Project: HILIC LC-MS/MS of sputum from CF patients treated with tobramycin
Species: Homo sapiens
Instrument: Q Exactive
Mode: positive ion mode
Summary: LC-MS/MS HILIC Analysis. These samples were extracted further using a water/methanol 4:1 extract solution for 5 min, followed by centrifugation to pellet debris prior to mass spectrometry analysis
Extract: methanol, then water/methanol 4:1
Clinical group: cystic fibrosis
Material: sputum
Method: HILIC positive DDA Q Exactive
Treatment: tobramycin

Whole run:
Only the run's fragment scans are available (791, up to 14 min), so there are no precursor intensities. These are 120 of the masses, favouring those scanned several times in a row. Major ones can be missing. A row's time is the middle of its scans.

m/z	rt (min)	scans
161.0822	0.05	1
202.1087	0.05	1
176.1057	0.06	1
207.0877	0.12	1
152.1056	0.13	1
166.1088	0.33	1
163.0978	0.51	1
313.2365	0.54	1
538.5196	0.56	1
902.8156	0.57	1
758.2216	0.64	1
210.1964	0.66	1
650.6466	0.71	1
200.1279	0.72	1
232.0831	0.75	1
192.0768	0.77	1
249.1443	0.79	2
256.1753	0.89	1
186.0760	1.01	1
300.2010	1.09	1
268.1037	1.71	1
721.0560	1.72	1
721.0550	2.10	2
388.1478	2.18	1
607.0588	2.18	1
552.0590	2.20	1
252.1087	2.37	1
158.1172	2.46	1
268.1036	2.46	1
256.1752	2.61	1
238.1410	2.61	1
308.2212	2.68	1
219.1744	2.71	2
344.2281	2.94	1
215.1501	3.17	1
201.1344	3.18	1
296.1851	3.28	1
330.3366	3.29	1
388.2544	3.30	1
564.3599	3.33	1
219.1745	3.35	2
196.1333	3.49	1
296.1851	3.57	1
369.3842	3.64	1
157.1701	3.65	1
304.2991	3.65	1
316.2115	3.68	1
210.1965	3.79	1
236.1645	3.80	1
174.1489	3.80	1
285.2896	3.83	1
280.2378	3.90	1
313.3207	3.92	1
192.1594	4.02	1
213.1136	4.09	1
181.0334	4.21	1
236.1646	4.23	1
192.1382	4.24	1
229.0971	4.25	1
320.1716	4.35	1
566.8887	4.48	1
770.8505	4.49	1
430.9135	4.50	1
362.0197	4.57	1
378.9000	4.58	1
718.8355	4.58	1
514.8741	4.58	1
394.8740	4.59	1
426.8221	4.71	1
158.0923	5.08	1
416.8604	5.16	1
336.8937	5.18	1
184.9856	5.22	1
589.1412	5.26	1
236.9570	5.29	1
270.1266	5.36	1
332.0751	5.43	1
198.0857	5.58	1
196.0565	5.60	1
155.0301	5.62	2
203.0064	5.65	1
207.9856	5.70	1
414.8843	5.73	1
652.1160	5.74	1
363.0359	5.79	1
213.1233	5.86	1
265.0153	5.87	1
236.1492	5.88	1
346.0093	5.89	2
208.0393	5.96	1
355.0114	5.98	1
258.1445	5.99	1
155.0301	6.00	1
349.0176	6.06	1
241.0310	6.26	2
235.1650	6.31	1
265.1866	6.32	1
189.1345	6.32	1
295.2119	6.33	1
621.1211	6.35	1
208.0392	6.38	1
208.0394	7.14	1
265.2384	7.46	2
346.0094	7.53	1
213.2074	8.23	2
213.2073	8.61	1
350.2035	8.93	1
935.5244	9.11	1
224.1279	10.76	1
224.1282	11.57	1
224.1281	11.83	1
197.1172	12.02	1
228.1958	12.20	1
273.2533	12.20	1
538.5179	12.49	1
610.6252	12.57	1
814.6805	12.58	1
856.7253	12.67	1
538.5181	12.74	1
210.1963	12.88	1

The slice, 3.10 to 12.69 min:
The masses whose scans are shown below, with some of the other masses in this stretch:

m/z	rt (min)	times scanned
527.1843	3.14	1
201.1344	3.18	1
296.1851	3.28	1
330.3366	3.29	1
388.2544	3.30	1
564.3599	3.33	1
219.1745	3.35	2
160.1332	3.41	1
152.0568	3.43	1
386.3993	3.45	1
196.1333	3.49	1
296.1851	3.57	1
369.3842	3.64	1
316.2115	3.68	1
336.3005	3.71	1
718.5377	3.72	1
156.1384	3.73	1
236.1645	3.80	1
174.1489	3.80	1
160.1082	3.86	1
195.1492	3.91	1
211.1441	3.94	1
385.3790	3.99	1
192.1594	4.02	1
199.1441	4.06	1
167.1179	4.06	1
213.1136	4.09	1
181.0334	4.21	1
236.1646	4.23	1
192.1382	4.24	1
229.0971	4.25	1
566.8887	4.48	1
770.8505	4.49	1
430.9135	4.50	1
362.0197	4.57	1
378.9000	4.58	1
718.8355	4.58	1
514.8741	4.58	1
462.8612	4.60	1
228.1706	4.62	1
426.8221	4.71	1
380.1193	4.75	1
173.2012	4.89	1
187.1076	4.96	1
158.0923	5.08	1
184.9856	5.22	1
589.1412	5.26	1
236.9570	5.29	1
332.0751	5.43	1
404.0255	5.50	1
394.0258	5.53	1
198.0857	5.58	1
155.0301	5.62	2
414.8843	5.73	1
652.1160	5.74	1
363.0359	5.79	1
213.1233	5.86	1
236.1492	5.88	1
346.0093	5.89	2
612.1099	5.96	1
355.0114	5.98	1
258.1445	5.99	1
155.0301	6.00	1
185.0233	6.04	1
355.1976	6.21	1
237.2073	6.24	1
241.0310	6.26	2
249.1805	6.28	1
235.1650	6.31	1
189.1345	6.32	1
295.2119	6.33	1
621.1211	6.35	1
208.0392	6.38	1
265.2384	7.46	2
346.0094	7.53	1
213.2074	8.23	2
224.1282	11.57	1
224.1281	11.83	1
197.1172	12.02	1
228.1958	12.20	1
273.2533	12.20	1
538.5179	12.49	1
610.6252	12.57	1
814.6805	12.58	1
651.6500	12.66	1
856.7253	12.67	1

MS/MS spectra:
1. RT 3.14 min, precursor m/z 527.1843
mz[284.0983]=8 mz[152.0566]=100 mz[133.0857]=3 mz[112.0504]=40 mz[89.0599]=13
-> Small ions: 112.0504 C4H6N3O+, 89.0599 C4H9O2+.

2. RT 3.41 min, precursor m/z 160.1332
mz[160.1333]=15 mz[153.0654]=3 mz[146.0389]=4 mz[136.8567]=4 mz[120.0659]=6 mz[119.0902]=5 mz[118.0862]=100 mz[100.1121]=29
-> Ion formula C8H18NO2+; adduct and structure open.
Assigned peaks: 160.1333 precursor | 118.0862 C5H12NO2+ | 100.1121 C6H14N+

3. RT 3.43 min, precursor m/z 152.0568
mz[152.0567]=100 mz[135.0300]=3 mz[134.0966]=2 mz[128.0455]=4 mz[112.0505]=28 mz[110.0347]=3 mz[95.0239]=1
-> Ion formula C5H6N5O+; adduct and structure open.
Assigned peaks: 152.0567 precursor | 135.0300 C5H3N4O+ | 112.0505 C4H6N3O+ | 110.0347 C4H4N3O+

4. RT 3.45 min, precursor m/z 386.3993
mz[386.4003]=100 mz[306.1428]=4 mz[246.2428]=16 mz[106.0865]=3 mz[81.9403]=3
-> Ion formula C24H52NO2+; adduct and structure open.
Assigned peaks: 386.4003 precursor | 246.2428 C14H32NO2+ | 106.0865 C4H12NO2+
Possible structures (probability): 25% didecyl-(2,3-dihydroxypropyl)-methylazanium, CCCCCCCCCC[N+](C)(CCCCCCCCCC)CC(O)CO as [M]+ | 4% lignoceric acid, CCCCCCCCCCCCCCCCCCCCCCCC(=O)O as [M+NH4]+ | 71% not listed

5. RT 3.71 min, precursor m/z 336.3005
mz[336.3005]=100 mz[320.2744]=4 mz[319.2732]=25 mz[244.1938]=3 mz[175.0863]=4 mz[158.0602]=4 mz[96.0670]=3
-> Ion formula C20H38N3O+; adduct and structure open.
Assigned peaks: 336.3005 precursor | 319.2732 C20H35N2O+

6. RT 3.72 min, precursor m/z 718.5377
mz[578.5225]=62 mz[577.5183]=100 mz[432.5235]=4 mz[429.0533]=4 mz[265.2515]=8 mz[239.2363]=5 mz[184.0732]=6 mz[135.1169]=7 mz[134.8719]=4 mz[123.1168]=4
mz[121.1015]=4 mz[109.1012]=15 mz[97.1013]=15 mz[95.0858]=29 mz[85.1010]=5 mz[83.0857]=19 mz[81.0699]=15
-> Ion formula C39H77NO8P+; adduct and structure open. Likely class: Glycerophospholipids.
Assigned peaks: 577.5183 C37H69O4+ | 265.2515 C18H33O+ | 239.2363 C16H31O+ | 184.0732 C5H15NO4P+ | 135.1169 C10H15+ | 109.1012 C8H13+ | 97.1013 C7H13+ | 95.0858 C7H11+ | 85.1010 C6H13+ | 83.0857 C6H11+ | 81.0699 C6H9+

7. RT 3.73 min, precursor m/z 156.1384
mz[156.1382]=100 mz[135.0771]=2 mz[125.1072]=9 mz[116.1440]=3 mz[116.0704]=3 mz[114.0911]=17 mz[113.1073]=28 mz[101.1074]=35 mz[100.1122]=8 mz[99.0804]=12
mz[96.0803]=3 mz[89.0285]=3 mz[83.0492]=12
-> Ion C9H18NO+, likely [M+H]+ of C9H17NO; structure open.

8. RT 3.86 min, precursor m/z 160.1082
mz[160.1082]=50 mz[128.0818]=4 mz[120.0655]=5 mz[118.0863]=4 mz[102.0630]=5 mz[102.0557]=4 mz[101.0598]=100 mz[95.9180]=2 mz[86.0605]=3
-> Ion C6H14N3O2+, likely [M+H]+ of C6H13N3O2; structure open. Likely class: Carboxylic acids and derivatives.
Assigned peaks: 160.1082 precursor | 128.0818 C5H10N3O+ | 118.0863 C5H12NO2+ | 101.0598 C5H9O2+
Possible structures for C6H13N3O2 [M+H]+ (probability): 36% Guanidinobutyric acid methyl ester, COC(=O)CCCNC(=N)N | 7% delta-guanidinovaleric acid, N=C(N)NCCCCC(=O)O | 57% not listed

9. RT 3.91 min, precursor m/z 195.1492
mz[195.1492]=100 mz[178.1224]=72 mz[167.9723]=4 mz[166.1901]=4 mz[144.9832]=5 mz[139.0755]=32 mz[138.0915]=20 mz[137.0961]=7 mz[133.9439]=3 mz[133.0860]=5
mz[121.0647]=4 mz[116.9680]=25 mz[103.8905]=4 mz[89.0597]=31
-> Ion formula C11H19N2O+; adduct and structure open.
Assigned peaks: 195.1492 precursor | 178.1224 C11H16NO+ | 138.0915 C8H12NO+ | 137.0961 C9H13O+ | 121.0647 C8H9O+

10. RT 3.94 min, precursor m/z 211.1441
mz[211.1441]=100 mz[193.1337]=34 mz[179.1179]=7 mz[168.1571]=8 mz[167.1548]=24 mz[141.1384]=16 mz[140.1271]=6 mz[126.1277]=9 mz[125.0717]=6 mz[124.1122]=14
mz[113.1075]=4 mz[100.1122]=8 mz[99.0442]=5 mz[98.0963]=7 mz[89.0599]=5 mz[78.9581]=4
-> Ion formula C11H19N2O2+; adduct and structure open.
Assigned peaks: 211.1441 precursor | 193.1337 C11H17N2O+ | 179.1179 C10H15N2O+ | 167.1548 C10H19N2+ | 141.1384 C8H17N2+ | 126.1277 C8H16N+ | 125.0717 C6H9N2O+ | 124.1122 C8H14N+ | 113.1075 C6H13N2+ | 100.1122 C6H14N+ | 99.0442 C5H7O2+ | 98.0963 C6H12N+

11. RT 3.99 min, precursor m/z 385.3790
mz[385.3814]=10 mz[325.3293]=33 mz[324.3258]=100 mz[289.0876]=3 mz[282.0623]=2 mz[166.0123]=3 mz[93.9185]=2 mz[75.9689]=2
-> Ion formula C23H49N2O2+; adduct and structure open.
Assigned peaks: 385.3814 precursor | 324.3258 C21H42NO+

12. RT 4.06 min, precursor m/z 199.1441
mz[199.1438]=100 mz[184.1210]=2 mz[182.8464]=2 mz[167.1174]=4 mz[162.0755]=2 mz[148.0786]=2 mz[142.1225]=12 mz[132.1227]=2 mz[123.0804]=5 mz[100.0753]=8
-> Ion formula C10H19N2O2+; adduct and structure open.
Assigned peaks: 199.1438 precursor | 167.1174 C9H15N2O+ | 142.1225 C8H16NO+ | 123.0804 C8H11O+ | 100.0753 C5H10NO+

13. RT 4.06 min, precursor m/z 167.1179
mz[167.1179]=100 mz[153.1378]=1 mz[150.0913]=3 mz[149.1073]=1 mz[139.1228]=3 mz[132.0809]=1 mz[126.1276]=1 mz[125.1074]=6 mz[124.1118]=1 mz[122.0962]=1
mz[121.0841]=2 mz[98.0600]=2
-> Ion formula C9H15N2O+; adduct and structure open.
Assigned peaks: 167.1179 precursor | 150.0913 C9H12NO+ | 149.1073 C9H13N2+ | 139.1228 C8H15N2+ | 132.0809 C9H10N+ | 125.1074 C7H13N2+ | 124.1118 C8H14N+ | 122.0962 C8H12N+ | 98.0600 C5H8NO+

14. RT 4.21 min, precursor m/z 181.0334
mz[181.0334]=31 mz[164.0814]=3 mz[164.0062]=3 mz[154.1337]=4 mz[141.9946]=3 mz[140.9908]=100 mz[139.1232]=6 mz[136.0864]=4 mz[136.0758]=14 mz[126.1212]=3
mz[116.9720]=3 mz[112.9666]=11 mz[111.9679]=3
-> Unknown.

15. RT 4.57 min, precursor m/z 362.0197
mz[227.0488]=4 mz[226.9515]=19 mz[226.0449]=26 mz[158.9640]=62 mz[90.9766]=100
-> Reads as inorganic or metal-containing ion.

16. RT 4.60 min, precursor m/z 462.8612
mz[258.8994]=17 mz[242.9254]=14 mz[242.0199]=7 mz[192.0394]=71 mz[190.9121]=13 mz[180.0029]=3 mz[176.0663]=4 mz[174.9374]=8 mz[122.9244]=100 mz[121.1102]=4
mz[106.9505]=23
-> Reads as inorganic or metal-containing ion.

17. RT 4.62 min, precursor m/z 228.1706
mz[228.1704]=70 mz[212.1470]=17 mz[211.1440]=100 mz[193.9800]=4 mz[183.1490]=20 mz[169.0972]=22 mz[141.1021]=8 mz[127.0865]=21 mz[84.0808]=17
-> Ion C11H22N3O2+, likely [M+H]+ of C11H21N3O2; structure open.
Assigned peaks: 228.1704 precursor | 211.1440 C11H19N2O2+ | 183.1490 C10H19N2O+ | 169.0972 C8H13N2O2+ | 141.1021 C7H13N2O+ | 127.0865 C6H11N2O+ | 84.0808 C5H10N+
Possible structures for C11H21N3O2 [M+H]+ (probability): 18% 3-(4-aminobutyl)-6-propan-2-ylpiperazine-2,5-dione, CC(C)C1NC(=O)C(CCCCN)NC1=O (in silico) | 82% not listed

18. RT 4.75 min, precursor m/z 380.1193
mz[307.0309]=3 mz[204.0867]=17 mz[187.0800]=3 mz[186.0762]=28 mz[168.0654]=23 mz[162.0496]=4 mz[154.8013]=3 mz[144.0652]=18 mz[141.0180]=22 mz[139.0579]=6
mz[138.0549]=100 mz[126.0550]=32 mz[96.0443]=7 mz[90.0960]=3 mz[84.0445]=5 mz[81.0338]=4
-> Ion formula C14H22NO11+; adduct and structure open. Likely class: Organooxygen compounds.
Assigned peaks: 204.0867 C8H14NO5+ | 186.0762 C8H12NO4+ | 168.0654 C8H10NO3+ | 144.0652 C6H10NO3+ | 141.0180 C6H5O4+ | 138.0549 C7H8NO2+ | 126.0550 C6H8NO2+ | 96.0443 C5H6NO+ | 84.0445 C4H6NO+
Possible structures (probability): 47% CC(=O)NC1C(O)OC(CO)C(O)C1OC1OC(C(=O)O)=CC(O)C1O as [M+H]+ | 11% CC(=O)NC1C(O)OC(CO)C(OC2OC(C(=O)O)=CC(O)C2O)C1O as [M+H]+ | 7% CC(=O)NC(C=O)C(OC1OC(C(=O)O)=CC(O)C1O)C(O)C(O)CO as [M+H]+ | 7% CC(=O)NC1C(O)OC(CO)C(OC2OC(C(=O)O)C(O)C(O)C2O)C1O as [M+H-H2O]+ | 5% beta-GlcpA-(1->3)-GalpNAc, CC(=O)NC1C(O)OC(CO)C(O)C1OC1OC(C(=O)O)C(O)C(O)C1O as [M+H-H2O]+ | 23% not listed

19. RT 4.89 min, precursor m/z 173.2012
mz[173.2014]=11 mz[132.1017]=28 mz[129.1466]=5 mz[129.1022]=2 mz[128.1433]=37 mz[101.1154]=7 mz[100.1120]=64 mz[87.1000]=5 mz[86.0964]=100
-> Ion C10H25N2+, likely [M+H]+ of C10H24N2; structure open. Likely class: Organonitrogen compounds.
Assigned peaks: 173.2014 precursor | 128.1433 C8H18N+ | 100.1120 C6H14N+ | 86.0964 C5H12N+

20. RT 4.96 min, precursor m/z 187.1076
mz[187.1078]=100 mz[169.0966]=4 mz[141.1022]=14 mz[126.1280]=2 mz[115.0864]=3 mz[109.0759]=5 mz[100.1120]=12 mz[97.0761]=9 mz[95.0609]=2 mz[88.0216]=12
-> Ion formula C8H15N2O3+; adduct and structure open.
Assigned peaks: 187.1078 precursor | 169.0966 C8H13N2O2+ | 141.1022 C7H13N2O+ | 115.0864 C5H11N2O+ | 109.0759 C6H9N2+ | 100.1120 C6H14N+ | 97.0761 C5H9N2+ | 95.0609 C5H7N2+

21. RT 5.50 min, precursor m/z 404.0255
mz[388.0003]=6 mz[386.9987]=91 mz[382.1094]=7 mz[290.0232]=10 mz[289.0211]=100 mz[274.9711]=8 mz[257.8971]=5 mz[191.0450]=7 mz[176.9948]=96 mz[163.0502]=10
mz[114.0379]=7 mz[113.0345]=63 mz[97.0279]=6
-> Ion C9H16N3O11P2+, likely [M+NH4]+ of C9H12N2O11P2; structure open.
Assigned peaks: 386.9987 C9H13N2O11P2+ | 274.9711 C5H9O9P2+ | 191.0450 C9H7N2O3+ | 176.9948 C5H6O5P+ | 163.0502 C8H7N2O2+ | 113.0345 C4H5N2O2+ | 97.0279 C5H5O2+
Possible structures for C9H12N2O11P2 [M+NH4]+ (probability): 33% O=c1ccn(C2OC(COP(=O)(O)O)C3OP(=O)(O)OC32)c(=O)[nH]1 | 6% O=c1ccn(C2OC(COP(=O)(O)OP(=O)(O)O)=CC2O)c(=O)[nH]1 | 61% not listed

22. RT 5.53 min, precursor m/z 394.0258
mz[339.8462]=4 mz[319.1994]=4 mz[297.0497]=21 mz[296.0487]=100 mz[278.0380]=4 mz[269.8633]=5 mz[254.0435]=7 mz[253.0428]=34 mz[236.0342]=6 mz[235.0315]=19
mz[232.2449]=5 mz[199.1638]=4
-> Mass differences fit H3PO4 to 296.0487. Formula candidates: C16H13ClN3O5S+, score 0.18.

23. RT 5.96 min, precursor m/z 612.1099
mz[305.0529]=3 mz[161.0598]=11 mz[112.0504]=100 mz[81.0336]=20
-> Tentatively Cc1cn(C2CC(OP(=O)(O)O)C(COP(=O)(O)OC3CC(n4ccc(N)nc4=O)OC3CO)O2)c(=O)[nH]c1=O or a related isomer (C19H27N5O14P2, [M+H]+). Likely class: Pyrimidine nucleotides.
Assigned peaks: 112.0504 C4H6N3O+ | 81.0336 C5H5O+

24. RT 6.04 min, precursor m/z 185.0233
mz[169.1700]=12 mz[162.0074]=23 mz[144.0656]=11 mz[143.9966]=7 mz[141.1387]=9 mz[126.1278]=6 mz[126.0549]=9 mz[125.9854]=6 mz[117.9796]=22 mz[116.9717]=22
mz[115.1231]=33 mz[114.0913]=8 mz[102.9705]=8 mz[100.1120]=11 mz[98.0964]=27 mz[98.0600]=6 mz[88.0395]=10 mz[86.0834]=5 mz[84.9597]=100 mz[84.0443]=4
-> Reads as inorganic or metal-containing ion. A better scan would help confirm this.

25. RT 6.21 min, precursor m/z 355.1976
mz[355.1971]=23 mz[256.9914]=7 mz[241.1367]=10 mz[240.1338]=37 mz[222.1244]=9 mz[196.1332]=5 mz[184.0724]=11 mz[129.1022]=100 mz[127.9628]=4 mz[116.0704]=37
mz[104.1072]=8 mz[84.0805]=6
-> Ion C16H27N4O5+, likely [M+H]+ of C16H26N4O5; structure open.
Assigned peaks: 355.1971 precursor | 240.1338 C11H18N3O3+ | 222.1244 C11H16N3O2+ | 196.1332 C11H18NO2+ | 129.1022 C6H13N2O+ | 116.0704 C5H10NO2+ | 104.1072 C5H14NO+ | 84.0805 C5H10N+
Possible structures for C16H26N4O5 [M+H]+ (probability): 21% NCCCCC(NC(=O)C1CCC(=O)N1)C(=O)N1CCCC1C(=O)O (in silico) | 79% not listed

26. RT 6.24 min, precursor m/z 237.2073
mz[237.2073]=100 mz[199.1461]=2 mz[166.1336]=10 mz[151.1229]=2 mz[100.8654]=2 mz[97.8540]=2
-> Ion C13H25N4+, likely [M+H]+ of C13H24N4; structure open.
Assigned peaks: 237.2073 precursor | 166.1336 C9H16N3+ | 151.1229 C9H15N2+

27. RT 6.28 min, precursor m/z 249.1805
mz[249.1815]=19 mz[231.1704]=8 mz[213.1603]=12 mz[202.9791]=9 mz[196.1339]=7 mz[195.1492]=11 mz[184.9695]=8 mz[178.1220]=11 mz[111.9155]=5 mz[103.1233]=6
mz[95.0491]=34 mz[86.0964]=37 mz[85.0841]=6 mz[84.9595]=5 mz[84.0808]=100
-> Ion C11H25N2O4+, likely [M+H]+ of C11H24N2O4; structure open.
Assigned peaks: 249.1815 precursor | 231.1704 C11H23N2O3+ | 213.1603 C11H21N2O2+ | 196.1339 C11H18NO2+ | 195.1492 C11H19N2O+ | 178.1220 C11H16NO+ | 103.1233 C5H15N2+ | 95.0491 C6H7O+ | 86.0964 C5H12N+ | 84.0808 C5H10N+

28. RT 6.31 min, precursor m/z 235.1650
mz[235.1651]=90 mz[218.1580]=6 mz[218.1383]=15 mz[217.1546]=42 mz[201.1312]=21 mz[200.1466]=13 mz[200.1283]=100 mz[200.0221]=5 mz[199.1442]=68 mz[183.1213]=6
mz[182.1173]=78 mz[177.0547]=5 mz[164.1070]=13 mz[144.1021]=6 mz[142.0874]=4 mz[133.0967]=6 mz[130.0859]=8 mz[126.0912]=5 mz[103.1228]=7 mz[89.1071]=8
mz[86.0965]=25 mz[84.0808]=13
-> Ion C10H23N2O4+, likely [M+H]+ of C10H22N2O4; structure open.
Assigned peaks: 235.1651 precursor | 218.1383 C10H20NO4+ | 217.1546 C10H21N2O3+ | 200.1283 C10H18NO3+ | 199.1442 C10H19N2O2+ | 182.1173 C10H16NO2+ | 164.1070 C10H14NO+ | 144.1021 C7H14NO2+ | 133.0967 C5H13N2O2+ | 130.0859 C6H12NO2+ | 126.0912 C7H12NO+ | 103.1228 C5H15N2+ | 89.1071 C4H13N2+ | 86.0965 C5H12N+ | 84.0808 C5H10N+

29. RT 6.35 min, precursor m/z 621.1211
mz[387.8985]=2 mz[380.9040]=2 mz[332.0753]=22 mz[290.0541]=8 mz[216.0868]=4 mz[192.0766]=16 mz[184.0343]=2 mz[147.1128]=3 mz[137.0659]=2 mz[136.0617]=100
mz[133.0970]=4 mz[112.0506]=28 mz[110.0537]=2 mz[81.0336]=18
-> Ion formula C19H27N8O12P2+; adduct and structure open. Likely class: Pyrimidine nucleotides.
Assigned peaks: 136.0617 C5H6N5+ | 112.0506 C4H6N3O+ | 81.0336 C5H5O+

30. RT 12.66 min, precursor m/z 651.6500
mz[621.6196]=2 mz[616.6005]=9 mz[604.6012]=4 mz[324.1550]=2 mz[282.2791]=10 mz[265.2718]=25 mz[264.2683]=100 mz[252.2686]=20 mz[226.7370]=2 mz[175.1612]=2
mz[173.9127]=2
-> Tentatively the lipid Cer 42:1;O2 (C42H83NO3, [M+H]+). What was isolated is the M+1 isotope of that ion.

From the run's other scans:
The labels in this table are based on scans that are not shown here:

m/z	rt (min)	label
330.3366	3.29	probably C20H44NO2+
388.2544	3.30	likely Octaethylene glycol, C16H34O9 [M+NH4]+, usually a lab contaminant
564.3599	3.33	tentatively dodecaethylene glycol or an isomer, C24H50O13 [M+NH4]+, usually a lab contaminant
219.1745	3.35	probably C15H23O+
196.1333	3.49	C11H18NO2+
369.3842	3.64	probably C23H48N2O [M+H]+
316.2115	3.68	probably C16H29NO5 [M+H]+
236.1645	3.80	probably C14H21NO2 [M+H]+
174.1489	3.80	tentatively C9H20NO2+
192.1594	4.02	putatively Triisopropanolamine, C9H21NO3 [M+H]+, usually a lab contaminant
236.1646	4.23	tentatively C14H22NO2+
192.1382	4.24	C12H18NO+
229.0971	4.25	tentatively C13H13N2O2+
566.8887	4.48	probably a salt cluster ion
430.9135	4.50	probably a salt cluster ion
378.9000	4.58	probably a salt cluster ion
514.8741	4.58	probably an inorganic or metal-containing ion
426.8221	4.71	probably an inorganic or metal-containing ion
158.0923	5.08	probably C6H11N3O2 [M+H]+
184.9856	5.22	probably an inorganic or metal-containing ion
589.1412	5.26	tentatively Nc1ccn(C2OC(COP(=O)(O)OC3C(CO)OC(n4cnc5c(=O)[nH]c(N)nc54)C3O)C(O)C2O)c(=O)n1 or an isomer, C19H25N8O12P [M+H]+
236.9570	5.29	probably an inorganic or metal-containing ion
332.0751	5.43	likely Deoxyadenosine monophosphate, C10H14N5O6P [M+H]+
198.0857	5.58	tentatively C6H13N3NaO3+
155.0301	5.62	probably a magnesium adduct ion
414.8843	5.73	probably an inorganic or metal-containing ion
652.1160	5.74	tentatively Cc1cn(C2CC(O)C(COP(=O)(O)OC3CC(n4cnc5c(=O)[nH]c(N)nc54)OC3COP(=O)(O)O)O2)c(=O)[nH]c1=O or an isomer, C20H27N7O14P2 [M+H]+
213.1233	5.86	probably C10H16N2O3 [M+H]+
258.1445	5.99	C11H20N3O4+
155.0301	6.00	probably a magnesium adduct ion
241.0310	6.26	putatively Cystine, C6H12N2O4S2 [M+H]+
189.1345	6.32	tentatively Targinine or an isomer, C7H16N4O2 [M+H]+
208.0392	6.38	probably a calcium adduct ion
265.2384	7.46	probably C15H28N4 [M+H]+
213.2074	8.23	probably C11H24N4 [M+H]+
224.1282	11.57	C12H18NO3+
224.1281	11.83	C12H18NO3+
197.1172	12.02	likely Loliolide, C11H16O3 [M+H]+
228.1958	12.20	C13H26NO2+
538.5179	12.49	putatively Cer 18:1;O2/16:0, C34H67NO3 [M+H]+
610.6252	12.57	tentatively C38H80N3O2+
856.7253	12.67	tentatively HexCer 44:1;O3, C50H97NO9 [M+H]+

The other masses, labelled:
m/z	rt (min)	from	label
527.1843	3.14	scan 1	unassigned
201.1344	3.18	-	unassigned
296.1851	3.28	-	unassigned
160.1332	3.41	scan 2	C8H18NO2+
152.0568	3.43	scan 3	C5H6N5O+
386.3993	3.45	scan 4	C24H52NO2+
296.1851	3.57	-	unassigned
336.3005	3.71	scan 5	C20H38N3O+
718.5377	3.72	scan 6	C39H77NO8P+
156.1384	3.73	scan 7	probably C9H17NO [M+H]+
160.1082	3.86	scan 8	probably C6H13N3O2 [M+H]+
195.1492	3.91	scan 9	C11H19N2O+
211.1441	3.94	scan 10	C11H19N2O2+
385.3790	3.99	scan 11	C23H49N2O2+
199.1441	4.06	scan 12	C10H19N2O2+
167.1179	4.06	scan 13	C9H15N2O+
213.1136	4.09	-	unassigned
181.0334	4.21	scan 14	unassigned
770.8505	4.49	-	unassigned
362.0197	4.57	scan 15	probably an inorganic or metal-containing ion
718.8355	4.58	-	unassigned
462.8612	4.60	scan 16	probably an inorganic or metal-containing ion
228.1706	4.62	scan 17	probably C11H21N3O2 [M+H]+
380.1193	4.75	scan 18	C14H22NO11+
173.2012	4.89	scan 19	probably C10H24N2 [M+H]+
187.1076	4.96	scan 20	C8H15N2O3+
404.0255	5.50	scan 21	probably C9H12N2O11P2 [M+NH4]+
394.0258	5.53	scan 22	unassigned
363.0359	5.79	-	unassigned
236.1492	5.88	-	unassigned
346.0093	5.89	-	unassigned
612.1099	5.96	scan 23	tentatively Cc1cn(C2CC(OP(=O)(O)O)C(COP(=O)(O)OC3CC(n4ccc(N)nc4=O)OC3CO)O2)c(=O)[nH]c1=O or an isomer, C19H27N5O14P2 [M+H]+
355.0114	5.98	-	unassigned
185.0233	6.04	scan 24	probably an inorganic or metal-containing ion
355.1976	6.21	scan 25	probably C16H26N4O5 [M+H]+
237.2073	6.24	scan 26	probably C13H24N4 [M+H]+
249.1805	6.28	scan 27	probably C11H24N2O4 [M+H]+
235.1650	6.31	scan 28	probably C10H22N2O4 [M+H]+
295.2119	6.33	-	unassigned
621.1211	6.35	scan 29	C19H27N8O12P2+
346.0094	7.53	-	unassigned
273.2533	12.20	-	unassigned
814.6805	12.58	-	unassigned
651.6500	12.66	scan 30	perhaps an isotope peak of C42H84NO3+